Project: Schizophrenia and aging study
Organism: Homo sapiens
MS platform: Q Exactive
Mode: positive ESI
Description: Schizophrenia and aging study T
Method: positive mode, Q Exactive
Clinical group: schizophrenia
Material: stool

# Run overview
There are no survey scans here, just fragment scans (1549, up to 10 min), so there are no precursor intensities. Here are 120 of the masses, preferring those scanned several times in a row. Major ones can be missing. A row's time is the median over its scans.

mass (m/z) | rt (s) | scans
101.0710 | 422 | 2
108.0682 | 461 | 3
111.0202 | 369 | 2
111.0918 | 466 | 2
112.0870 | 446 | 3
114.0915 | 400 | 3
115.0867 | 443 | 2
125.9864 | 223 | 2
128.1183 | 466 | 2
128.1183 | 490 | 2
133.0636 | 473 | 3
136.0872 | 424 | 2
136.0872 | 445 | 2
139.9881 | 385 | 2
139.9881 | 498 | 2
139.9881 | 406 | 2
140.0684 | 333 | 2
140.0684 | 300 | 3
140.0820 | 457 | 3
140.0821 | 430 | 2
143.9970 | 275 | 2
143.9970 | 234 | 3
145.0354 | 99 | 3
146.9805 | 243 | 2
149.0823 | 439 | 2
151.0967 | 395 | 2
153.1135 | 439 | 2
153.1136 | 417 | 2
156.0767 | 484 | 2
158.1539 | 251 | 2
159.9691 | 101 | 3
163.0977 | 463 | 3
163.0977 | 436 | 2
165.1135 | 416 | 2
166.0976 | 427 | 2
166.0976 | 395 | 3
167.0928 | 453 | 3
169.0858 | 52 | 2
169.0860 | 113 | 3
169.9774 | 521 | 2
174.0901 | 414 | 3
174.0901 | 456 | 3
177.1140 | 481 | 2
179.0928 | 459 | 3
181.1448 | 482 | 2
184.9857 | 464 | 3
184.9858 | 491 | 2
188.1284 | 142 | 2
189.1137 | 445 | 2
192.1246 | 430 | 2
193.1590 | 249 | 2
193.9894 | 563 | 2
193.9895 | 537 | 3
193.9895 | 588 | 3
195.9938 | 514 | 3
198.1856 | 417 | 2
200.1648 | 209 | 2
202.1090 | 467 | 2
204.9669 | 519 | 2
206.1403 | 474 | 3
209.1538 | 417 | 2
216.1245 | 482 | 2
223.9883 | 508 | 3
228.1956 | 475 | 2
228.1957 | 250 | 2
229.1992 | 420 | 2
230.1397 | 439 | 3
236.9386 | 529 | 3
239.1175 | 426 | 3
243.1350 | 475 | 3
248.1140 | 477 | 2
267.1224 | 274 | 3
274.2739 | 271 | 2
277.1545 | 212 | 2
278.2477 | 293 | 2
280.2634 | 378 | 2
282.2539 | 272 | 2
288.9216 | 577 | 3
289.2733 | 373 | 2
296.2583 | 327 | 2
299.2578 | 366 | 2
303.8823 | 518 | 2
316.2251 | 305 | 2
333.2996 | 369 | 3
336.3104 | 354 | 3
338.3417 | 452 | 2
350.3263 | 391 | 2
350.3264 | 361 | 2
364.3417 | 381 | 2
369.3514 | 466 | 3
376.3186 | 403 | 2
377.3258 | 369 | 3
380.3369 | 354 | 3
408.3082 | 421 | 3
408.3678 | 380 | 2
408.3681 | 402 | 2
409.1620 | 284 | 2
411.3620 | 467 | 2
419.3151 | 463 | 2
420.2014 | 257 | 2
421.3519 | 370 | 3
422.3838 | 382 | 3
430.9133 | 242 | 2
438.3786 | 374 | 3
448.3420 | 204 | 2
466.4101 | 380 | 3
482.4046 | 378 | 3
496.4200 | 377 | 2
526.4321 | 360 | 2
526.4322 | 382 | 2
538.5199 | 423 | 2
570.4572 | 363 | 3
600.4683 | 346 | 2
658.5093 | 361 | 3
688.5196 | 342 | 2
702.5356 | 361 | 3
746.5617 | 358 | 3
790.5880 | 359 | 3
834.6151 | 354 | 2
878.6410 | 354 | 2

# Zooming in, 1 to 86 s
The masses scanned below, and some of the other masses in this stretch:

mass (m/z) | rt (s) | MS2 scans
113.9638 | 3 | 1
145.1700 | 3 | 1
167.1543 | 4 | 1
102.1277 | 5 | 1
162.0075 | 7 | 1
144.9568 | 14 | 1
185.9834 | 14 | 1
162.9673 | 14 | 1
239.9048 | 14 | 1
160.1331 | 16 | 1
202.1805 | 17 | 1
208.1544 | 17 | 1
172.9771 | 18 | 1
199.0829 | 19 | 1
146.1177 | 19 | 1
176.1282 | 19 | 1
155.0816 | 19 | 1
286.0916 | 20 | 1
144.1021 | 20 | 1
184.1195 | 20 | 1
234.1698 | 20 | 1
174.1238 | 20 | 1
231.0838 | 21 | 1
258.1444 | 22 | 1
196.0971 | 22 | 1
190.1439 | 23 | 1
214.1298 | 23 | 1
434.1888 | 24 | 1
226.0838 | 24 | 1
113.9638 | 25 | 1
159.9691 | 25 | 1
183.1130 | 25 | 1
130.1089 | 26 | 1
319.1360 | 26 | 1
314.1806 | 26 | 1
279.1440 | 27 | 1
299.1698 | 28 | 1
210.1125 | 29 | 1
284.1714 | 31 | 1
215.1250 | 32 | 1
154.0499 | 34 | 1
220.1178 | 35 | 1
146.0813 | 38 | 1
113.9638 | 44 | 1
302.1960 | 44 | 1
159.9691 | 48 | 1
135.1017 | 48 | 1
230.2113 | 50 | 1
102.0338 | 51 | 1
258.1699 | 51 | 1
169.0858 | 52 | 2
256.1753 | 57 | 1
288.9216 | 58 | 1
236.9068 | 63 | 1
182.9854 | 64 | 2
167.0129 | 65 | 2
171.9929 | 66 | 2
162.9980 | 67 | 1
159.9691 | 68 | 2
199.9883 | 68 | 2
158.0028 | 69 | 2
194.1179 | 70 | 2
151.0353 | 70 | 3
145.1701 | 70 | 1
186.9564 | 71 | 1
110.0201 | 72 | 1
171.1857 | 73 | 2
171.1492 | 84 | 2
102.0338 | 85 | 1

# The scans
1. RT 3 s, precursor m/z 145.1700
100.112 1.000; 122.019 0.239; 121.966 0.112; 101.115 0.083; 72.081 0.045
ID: Likely formula C8H20N2 ([M+H]+, ion C8H21N2+). Confidence 0.96.
Peak formulas, by exact mass: 100.112: C6H14N+ (C2H7N lost); 72.081: C4H10N+ (C4H11N lost)

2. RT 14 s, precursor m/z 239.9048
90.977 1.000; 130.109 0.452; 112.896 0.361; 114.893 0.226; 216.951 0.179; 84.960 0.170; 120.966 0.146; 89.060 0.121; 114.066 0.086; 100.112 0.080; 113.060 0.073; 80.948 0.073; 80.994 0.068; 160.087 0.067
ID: Formula: undetermined. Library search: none.

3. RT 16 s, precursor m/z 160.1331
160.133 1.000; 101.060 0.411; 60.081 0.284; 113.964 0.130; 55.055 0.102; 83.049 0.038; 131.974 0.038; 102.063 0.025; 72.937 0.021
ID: Composition C8H18NO2+; not identified further. Confidence 1.00.
Peak formulas, by exact mass: 160.133: C8H18NO2+ (precursor); 101.060: C5H9O2+ (C3H9N lost); 83.049: C5H7O+; 60.081: C3H10N+ (C5H8O2 lost); 55.055: C4H7+ (C4H11NO2 lost)

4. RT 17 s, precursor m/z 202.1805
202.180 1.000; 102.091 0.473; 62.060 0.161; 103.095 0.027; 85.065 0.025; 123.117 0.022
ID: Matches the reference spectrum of 4-Hydroxy-1-(2-hydroxyethyl)-2,2,6,6-tetramethylpiperidine. Formula C11H23NO2, ion [M+H]+, structure CC1(C)CC(O)CC(C)(C)N1CCO.
Peak formulas, by exact mass: 202.180: C11H24NO2+ (precursor); 123.117: C9H15+; 102.091: C5H12NO+ (C6H12O lost); 85.065: C5H9O+ (C6H15NO lost); 62.060: C2H8NO+ (C9H16O lost)

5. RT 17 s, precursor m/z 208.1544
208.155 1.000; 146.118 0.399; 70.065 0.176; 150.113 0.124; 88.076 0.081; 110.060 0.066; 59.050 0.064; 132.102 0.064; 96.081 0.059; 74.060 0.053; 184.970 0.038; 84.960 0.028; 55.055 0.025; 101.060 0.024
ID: Composition C9H22NO4+; not identified further. Confidence 1.00.
Candidates for C9H22NO4 [M]+, with the chance of each: tris(2-hydroxyethyl)-(2-hydroxypropyl)azanium, CC(O)C[N+](CCO)(CCO)CCO (0.19); other (0.81)
Peak formulas, by exact mass: 208.155: C9H22NO4+ (precursor); 150.113: C6H16NO3+ (C3H6O lost); 146.118: C7H16NO2+ (C2H6O2 lost); 132.102: C6H14NO2+ (C3H8O2 lost); 110.060: C6H8NO+; 101.060: C5H9O2+; 96.081: C6H10N+; 88.076: C4H10NO+ (C5H12O3 lost); 74.060: C3H8NO+ (C6H14O3 lost); 70.065: C4H8N+; 59.050: C3H7O+ (C6H15NO3 lost); 55.055: C4H7+

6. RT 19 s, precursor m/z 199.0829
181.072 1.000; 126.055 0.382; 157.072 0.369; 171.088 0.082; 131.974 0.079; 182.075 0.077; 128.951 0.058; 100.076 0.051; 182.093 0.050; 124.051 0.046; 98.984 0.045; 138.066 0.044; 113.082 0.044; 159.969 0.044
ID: Likely formula C7H10N4O3 ([M+H]+, ion C7H11N4O3+). Confidence 0.96.
Peak formulas, by exact mass: 181.072: C7H9N4O2+ (H2O lost); 171.088: C6H11N4O2+ (CO lost); 157.072: C5H9N4O2+ (C2H2O lost); 138.066: C6H8N3O+ (CH3NO2 lost); 126.055: C6H8NO2+ (CH3N3O lost); 124.051: C5H6N3O+ (C2H5NO2 lost); 113.082: C4H9N4+ (C3H2O3 lost); 100.076: C5H10NO+ (C2HN3O2 lost)

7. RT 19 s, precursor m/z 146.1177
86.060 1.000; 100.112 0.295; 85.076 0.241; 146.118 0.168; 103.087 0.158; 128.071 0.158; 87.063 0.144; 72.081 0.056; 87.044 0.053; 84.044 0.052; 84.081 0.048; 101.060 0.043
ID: Composition C7H16NO2+; not identified further. Confidence 0.96.
Peak formulas, by exact mass: 146.118: C7H16NO2+ (precursor); 101.060: C5H9O2+ (C2H7N lost); 100.112: C6H14N+ (CH2O2 lost); 87.044: C4H7O2+ (C3H9N lost); 86.060: C4H8NO+ (C3H8O lost); 84.081: C5H10N+ (C2H6O2 lost); 84.044: C4H6NO+; 72.081: C4H10N+ (C3H6O2 lost)

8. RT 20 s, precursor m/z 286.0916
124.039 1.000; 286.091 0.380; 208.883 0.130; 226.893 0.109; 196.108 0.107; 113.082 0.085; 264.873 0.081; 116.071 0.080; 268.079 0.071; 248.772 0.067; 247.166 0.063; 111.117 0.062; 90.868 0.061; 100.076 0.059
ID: Tentative composition C11H13N5NaO3+. Another ion of the same compound would help confirm this. Confidence 0.67.
Peak formulas, by exact mass: 286.091: C11H13N5NaO3+ (precursor); 124.039: C6H6NO2+ (C5H7N4NaO lost); 116.071: C5H10NO2+ (C6H3N4NaO lost); 113.082: C4H9N4+ (C7H4NNaO3 lost); 100.076: C5H10NO+ (C6H3N4NaO2 lost)

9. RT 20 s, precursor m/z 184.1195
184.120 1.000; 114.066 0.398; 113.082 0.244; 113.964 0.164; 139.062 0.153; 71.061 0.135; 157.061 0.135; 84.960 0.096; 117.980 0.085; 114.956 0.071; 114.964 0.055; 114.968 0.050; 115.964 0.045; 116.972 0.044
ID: Tentative composition C7H14N5O+. This spectrum alone may not be enough to confirm it. Confidence 0.82.
Peak formulas, by exact mass: 184.120: C7H14N5O+ (precursor); 139.062: C5H7N4O+ (C2H7N lost); 114.066: C4H8N3O+ (C3H6N2 lost); 113.082: C4H9N4+ (C3H5NO lost); 71.061: C3H7N2+ (C4H7N3O lost)

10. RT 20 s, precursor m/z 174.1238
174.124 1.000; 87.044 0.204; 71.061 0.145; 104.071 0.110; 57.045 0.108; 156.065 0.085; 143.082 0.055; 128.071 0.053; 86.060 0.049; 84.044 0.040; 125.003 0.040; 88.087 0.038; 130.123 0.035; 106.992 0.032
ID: Likely formula C7H15N3O2 ([M+H]+, ion C7H16N3O2+). Confidence 0.91.
Candidates for C7H15N3O2 [M+H]+, with the chance of each: CN=C(NC)NCCCC(=O)O (in silico) (0.22); other (0.78)
Peak formulas, by exact mass: 174.124: C7H16N3O2+ (precursor); 143.082: C6H11N2O2+ (CH5N lost); 128.071: C6H10NO2+ (CH6N2 lost); 104.071: C4H10NO2+ (C3H6N2 lost); 88.087: C3H10N3+ (C4H6O2 lost); 87.044: C4H7O2+ (C3H9N3 lost); 86.060: C4H8NO+ (C3H8N2O lost); 84.044: C4H6NO+ (C3H10N2O lost); 71.061: C3H7N2+ (C4H9NO2 lost); 57.045: C2H5N2+ (C5H11NO2 lost)

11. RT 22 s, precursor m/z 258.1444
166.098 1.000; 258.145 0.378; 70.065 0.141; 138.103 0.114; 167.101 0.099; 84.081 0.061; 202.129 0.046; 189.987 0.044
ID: Ranked ion formulas (unconfirmed): C11H20N3O4+, score 0.60. If right, neutral C11H19N3O4, [M+H]+. If C11H20N3O4+: peaks explained: 166.098 C8H12N3O+, 138.103 C7H12N3+, 84.081 C5H10N+, 70.065 C4H8N+. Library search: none.

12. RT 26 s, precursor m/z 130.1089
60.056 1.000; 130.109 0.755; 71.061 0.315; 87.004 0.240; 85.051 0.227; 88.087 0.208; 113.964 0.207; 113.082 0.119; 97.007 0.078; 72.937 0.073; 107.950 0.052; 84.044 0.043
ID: Likely formula C4H11N5 ([M+H]+, ion C4H12N5+). Confidence 0.98.
Peak formulas, by exact mass: 130.109: C4H12N5+ (precursor); 113.082: C4H9N4+ (NH3 lost); 88.087: C3H10N3+ (CH2N2 lost); 71.061: C3H7N2+ (CH5N3 lost)

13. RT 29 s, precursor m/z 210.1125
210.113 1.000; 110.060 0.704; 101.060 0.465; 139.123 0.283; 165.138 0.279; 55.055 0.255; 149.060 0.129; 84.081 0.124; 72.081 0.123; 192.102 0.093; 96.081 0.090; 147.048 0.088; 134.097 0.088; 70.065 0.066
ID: Composition C11H16NO3+; not identified further. Confidence 0.99.
Peak formulas, by exact mass: 210.113: C11H16NO3+ (precursor); 192.102: C11H14NO2+ (H2O lost); 149.060: C9H9O2+ (C2H7NO lost); 134.097: C9H12N+ (C2H4O3 lost); 110.060: C6H8NO+ (C5H8O2 lost); 101.060: C5H9O2+ (C6H7NO lost); 96.081: C6H10N+ (C5H6O3 lost); 84.081: C5H10N+ (C6H6O3 lost); 72.081: C4H10N+ (C7H6O3 lost); 70.065: C4H8N+ (C7H8O3 lost); 55.055: C4H7+ (C7H9NO3 lost)

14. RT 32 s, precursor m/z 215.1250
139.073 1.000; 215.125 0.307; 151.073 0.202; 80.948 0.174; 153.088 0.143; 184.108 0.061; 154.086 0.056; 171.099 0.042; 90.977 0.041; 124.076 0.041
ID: Likely formula C7H14N6O2 ([M+H]+, ion C7H15N6O2+). This spectrum alone may not be enough to confirm it. Confidence 0.70.

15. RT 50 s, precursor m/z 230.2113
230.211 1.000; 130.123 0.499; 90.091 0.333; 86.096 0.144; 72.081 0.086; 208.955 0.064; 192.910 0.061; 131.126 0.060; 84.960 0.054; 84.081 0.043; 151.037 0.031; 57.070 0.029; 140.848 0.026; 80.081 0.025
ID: Likely formula C13H27NO2 ([M+H]+, ion C13H28NO2+). Confidence 0.92.
Candidates for C13H27NO2 [M+H]+, with the chance of each: 1-(2-hydroxybutyl)-2,2,6,6-tetramethylpiperidin-4-ol, CCC(O)CN1C(C)(C)CC(O)CC1(C)C (0.06); CC(C)(O)CN1C(C)(C)CC(O)CC1(C)C (0.04); other (0.90)
Peak formulas, by exact mass: 230.211: C13H28NO2+ (precursor); 130.123: C7H16NO+ (C6H12O lost); 90.091: C4H12NO+ (C9H16O lost); 86.096: C5H12N+ (C8H16O2 lost); 84.081: C5H10N+ (C8H18O2 lost); 72.081: C4H10N+ (C9H18O2 lost); 57.070: C4H9+ (C9H19NO2 lost)

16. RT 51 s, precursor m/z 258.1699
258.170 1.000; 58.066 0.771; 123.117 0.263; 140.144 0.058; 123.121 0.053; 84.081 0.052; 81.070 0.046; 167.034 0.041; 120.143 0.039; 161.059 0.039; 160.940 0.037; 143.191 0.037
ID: Likely formula C13H23NO4 ([M+H]+, ion C13H24NO4+). Confidence 0.98.
Candidates for C13H23NO4 [M+H]+, with the chance of each: 4-oxo-4-(2,2,6,6-tetramethylpiperidin-4-yl)oxybutanoic acid, CC1(C)CC(OC(=O)CCC(=O)O)CC(C)(C)N1 (0.39); COC(=O)CC(=O)OC1CC(C)(C)NC(C)(C)C1 (0.07); other (0.54)
Peak formulas, by exact mass: 258.170: C13H24NO4+ (precursor); 140.144: C9H18N+ (C4H6O4 lost); 123.117: C9H15+ (C4H9NO4 lost); 84.081: C5H10N+ (C8H14O4 lost); 81.070: C6H9+ (C7H15NO4 lost); 58.066: C3H8N+

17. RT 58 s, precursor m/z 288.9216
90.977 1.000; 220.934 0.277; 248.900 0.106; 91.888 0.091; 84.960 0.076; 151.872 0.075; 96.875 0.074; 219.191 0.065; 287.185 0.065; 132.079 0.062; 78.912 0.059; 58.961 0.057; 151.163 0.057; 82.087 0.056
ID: Likely inorganic or metal-containing ion. Confidence 0.80.

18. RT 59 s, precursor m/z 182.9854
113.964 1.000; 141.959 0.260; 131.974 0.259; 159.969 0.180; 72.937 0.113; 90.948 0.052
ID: Likely inorganic or metal-containing ion. Confidence 0.80.

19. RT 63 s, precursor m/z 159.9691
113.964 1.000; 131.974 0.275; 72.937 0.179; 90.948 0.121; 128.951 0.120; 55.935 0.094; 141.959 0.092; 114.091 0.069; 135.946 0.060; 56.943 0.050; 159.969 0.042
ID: Likely inorganic or metal-containing ion. Confidence 0.80.

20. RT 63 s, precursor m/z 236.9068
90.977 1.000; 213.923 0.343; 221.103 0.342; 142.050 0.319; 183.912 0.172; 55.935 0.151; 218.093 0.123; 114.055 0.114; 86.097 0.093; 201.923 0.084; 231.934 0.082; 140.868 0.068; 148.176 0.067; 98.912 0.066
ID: Likely inorganic or metal-containing ion. Confidence 0.80.

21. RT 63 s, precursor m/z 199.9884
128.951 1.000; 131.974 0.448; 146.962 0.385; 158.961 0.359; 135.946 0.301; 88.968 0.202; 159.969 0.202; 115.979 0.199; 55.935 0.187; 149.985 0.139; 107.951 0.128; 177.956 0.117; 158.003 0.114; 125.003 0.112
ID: Likely inorganic or metal-containing ion. Confidence 0.80.

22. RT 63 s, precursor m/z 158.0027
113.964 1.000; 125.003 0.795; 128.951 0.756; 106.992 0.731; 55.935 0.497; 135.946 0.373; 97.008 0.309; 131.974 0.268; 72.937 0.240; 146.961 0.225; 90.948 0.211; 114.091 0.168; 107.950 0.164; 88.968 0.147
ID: Likely inorganic or metal-containing ion. Confidence 0.80.

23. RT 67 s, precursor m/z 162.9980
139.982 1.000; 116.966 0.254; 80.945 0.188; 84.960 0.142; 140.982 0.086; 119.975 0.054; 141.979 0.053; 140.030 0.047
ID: Likely inorganic or metal-containing ion. Confidence 0.80.

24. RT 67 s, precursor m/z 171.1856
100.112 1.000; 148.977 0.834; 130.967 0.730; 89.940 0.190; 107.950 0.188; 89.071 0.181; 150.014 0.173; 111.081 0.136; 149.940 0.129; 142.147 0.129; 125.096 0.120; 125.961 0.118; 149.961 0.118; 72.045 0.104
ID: Tentative composition C10H23N2+. A better scan would help confirm this. Some main peaks are unassigned, so the spectrum may be mixed.

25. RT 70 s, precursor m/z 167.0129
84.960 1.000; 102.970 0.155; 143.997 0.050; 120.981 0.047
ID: Likely inorganic or metal-containing ion. Confidence 0.80.

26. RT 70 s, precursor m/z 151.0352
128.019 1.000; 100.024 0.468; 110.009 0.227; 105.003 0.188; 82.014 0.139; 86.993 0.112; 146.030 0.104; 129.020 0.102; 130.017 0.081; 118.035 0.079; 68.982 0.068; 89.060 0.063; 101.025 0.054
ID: Reads as magnesium adduct ion (MgC5H7N2O2+). Confidence 0.79.

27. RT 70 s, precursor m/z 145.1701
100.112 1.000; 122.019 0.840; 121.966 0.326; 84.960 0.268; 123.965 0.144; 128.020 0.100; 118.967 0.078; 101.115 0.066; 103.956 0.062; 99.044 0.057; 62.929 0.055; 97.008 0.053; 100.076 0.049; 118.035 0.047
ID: Likely formula C8H20N2 ([M+H]+, ion C8H21N2+). Some main peaks are unassigned, so the spectrum may be mixed.

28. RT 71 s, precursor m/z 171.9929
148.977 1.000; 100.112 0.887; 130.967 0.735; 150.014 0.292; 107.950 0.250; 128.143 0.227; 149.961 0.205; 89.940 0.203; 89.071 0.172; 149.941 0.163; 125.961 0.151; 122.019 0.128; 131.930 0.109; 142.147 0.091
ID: Likely inorganic or metal-containing ion. Confidence 0.80.

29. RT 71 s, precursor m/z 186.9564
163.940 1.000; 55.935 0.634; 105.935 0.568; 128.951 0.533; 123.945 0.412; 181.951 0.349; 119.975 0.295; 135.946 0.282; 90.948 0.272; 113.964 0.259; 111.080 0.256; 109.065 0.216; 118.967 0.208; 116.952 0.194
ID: Likely inorganic or metal-containing ion. Confidence 0.80.

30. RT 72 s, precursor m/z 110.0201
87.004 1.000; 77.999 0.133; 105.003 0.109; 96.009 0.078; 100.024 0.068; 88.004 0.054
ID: Likely inorganic or metal-containing ion. Confidence 0.91.

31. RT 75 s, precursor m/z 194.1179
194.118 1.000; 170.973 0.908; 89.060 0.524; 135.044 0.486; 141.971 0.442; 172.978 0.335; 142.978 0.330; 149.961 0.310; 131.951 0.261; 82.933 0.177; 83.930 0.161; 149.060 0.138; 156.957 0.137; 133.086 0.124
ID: Tentative composition C11H16NO2+. A better scan would help confirm this. Some main peaks are unassigned, so the spectrum may be mixed.

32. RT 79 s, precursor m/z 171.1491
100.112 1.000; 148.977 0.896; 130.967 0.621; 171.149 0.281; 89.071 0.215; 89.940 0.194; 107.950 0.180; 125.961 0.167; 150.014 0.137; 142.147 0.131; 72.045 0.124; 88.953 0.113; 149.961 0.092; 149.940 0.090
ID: Likely formula C9H18N2O ([M+H]+, ion C9H19N2O+). Some main peaks are unassigned, so the spectrum may be mixed.

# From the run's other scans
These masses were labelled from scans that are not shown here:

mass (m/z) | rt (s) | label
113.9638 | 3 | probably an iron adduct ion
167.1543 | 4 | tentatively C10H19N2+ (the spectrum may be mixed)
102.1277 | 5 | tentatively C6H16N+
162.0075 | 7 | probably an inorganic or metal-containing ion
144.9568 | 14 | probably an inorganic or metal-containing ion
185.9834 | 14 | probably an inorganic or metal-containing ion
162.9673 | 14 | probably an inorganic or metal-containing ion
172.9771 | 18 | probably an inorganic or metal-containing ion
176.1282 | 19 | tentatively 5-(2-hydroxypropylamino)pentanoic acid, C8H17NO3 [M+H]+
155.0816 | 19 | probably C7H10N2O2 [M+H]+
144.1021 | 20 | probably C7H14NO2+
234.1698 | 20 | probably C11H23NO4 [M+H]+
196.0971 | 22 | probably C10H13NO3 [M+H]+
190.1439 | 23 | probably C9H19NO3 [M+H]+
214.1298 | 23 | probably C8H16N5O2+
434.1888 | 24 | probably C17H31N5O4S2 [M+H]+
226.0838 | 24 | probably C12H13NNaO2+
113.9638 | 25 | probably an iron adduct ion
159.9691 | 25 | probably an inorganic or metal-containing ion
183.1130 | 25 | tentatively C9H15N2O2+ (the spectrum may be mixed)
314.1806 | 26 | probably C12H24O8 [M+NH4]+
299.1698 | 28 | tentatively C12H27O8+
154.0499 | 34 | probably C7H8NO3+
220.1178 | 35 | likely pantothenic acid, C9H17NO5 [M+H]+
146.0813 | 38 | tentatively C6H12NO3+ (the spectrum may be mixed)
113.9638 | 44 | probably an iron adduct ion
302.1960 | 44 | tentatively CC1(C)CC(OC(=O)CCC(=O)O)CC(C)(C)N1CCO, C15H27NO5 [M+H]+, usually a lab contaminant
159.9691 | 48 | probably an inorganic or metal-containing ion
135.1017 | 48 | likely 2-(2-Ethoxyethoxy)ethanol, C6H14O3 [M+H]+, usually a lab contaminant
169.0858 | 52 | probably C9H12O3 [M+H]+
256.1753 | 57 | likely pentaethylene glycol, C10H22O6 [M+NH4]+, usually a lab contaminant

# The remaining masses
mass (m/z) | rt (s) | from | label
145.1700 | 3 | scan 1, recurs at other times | probably C8H20N2 [M+H]+ (perhaps background, or a peak's tail)
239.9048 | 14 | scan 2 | unlabelled
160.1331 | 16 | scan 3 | C8H18NO2+
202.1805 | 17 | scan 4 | putatively 4-Hydroxy-1-(2-hydroxyethyl)-2,2,6,6-tetramethylpiperidine, C11H23NO2 [M+H]+, usually a lab contaminant
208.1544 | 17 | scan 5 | C9H22NO4+
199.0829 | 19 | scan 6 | probably C7H10N4O3 [M+H]+
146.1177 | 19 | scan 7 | C7H16NO2+
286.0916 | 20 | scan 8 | tentatively C11H13N5NaO3+
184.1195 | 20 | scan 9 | tentatively C7H14N5O+
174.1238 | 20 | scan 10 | probably C7H15N3O2 [M+H]+
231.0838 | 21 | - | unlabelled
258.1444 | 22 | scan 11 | unlabelled
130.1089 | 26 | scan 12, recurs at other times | probably C4H11N5 [M+H]+ (perhaps background, or a peak's tail)
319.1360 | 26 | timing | probably [M+Na]+ of the molecule that gives 314.1806 (C12H24O8)
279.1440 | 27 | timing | probably [M+H-H2O]+ of the molecule that gives 314.1806 (C12H24O8)
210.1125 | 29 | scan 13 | C11H16NO3+
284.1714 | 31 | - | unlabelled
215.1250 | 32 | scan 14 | probably C7H14N6O2 [M+H]+
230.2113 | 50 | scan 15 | probably C13H27NO2 [M+H]+
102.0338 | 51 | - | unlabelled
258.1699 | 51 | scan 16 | probably C13H23NO4 [M+H]+
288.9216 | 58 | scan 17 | probably an inorganic or metal-containing ion
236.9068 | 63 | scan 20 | probably an inorganic or metal-containing ion
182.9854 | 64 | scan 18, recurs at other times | probably an inorganic or metal-containing ion (perhaps background, or a peak's tail)
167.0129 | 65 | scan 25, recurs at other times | probably an inorganic or metal-containing ion (perhaps background, or a peak's tail)
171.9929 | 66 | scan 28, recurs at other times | probably an inorganic or metal-containing ion (perhaps background, or a peak's tail)
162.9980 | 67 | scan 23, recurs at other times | probably an inorganic or metal-containing ion (perhaps background, or a peak's tail)
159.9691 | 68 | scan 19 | probably an inorganic or metal-containing ion
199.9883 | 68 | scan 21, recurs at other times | probably an inorganic or metal-containing ion (perhaps background, or a peak's tail)
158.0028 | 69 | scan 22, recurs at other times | probably an inorganic or metal-containing ion (perhaps background, or a peak's tail)
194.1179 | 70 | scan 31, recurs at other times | tentatively C11H16NO2+ (the spectrum may be mixed) (perhaps background, or a peak's tail)
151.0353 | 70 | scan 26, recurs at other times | probably a magnesium adduct ion (perhaps background, or a peak's tail)
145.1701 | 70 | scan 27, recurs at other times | probably C8H20N2 [M+H]+ (the spectrum may be mixed) (perhaps background, or a peak's tail)
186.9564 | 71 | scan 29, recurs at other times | probably an inorganic or metal-containing ion (perhaps background, or a peak's tail)
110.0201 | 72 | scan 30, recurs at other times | probably an inorganic or metal-containing ion (perhaps background, or a peak's tail)
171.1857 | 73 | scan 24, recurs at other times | tentatively C10H23N2+ (the spectrum may be mixed) (perhaps background, or a peak's tail)
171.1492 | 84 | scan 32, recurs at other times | probably C9H18N2O [M+H]+ (the spectrum may be mixed) (perhaps background, or a peak's tail)
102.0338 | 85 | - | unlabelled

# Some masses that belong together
- At 26 s, 3 masses probably come from one molecule, C12H24O8: 314.1806 [M+NH4]+, 319.1360 [M+Na]+ and 279.1440 [M+H-H2O]+.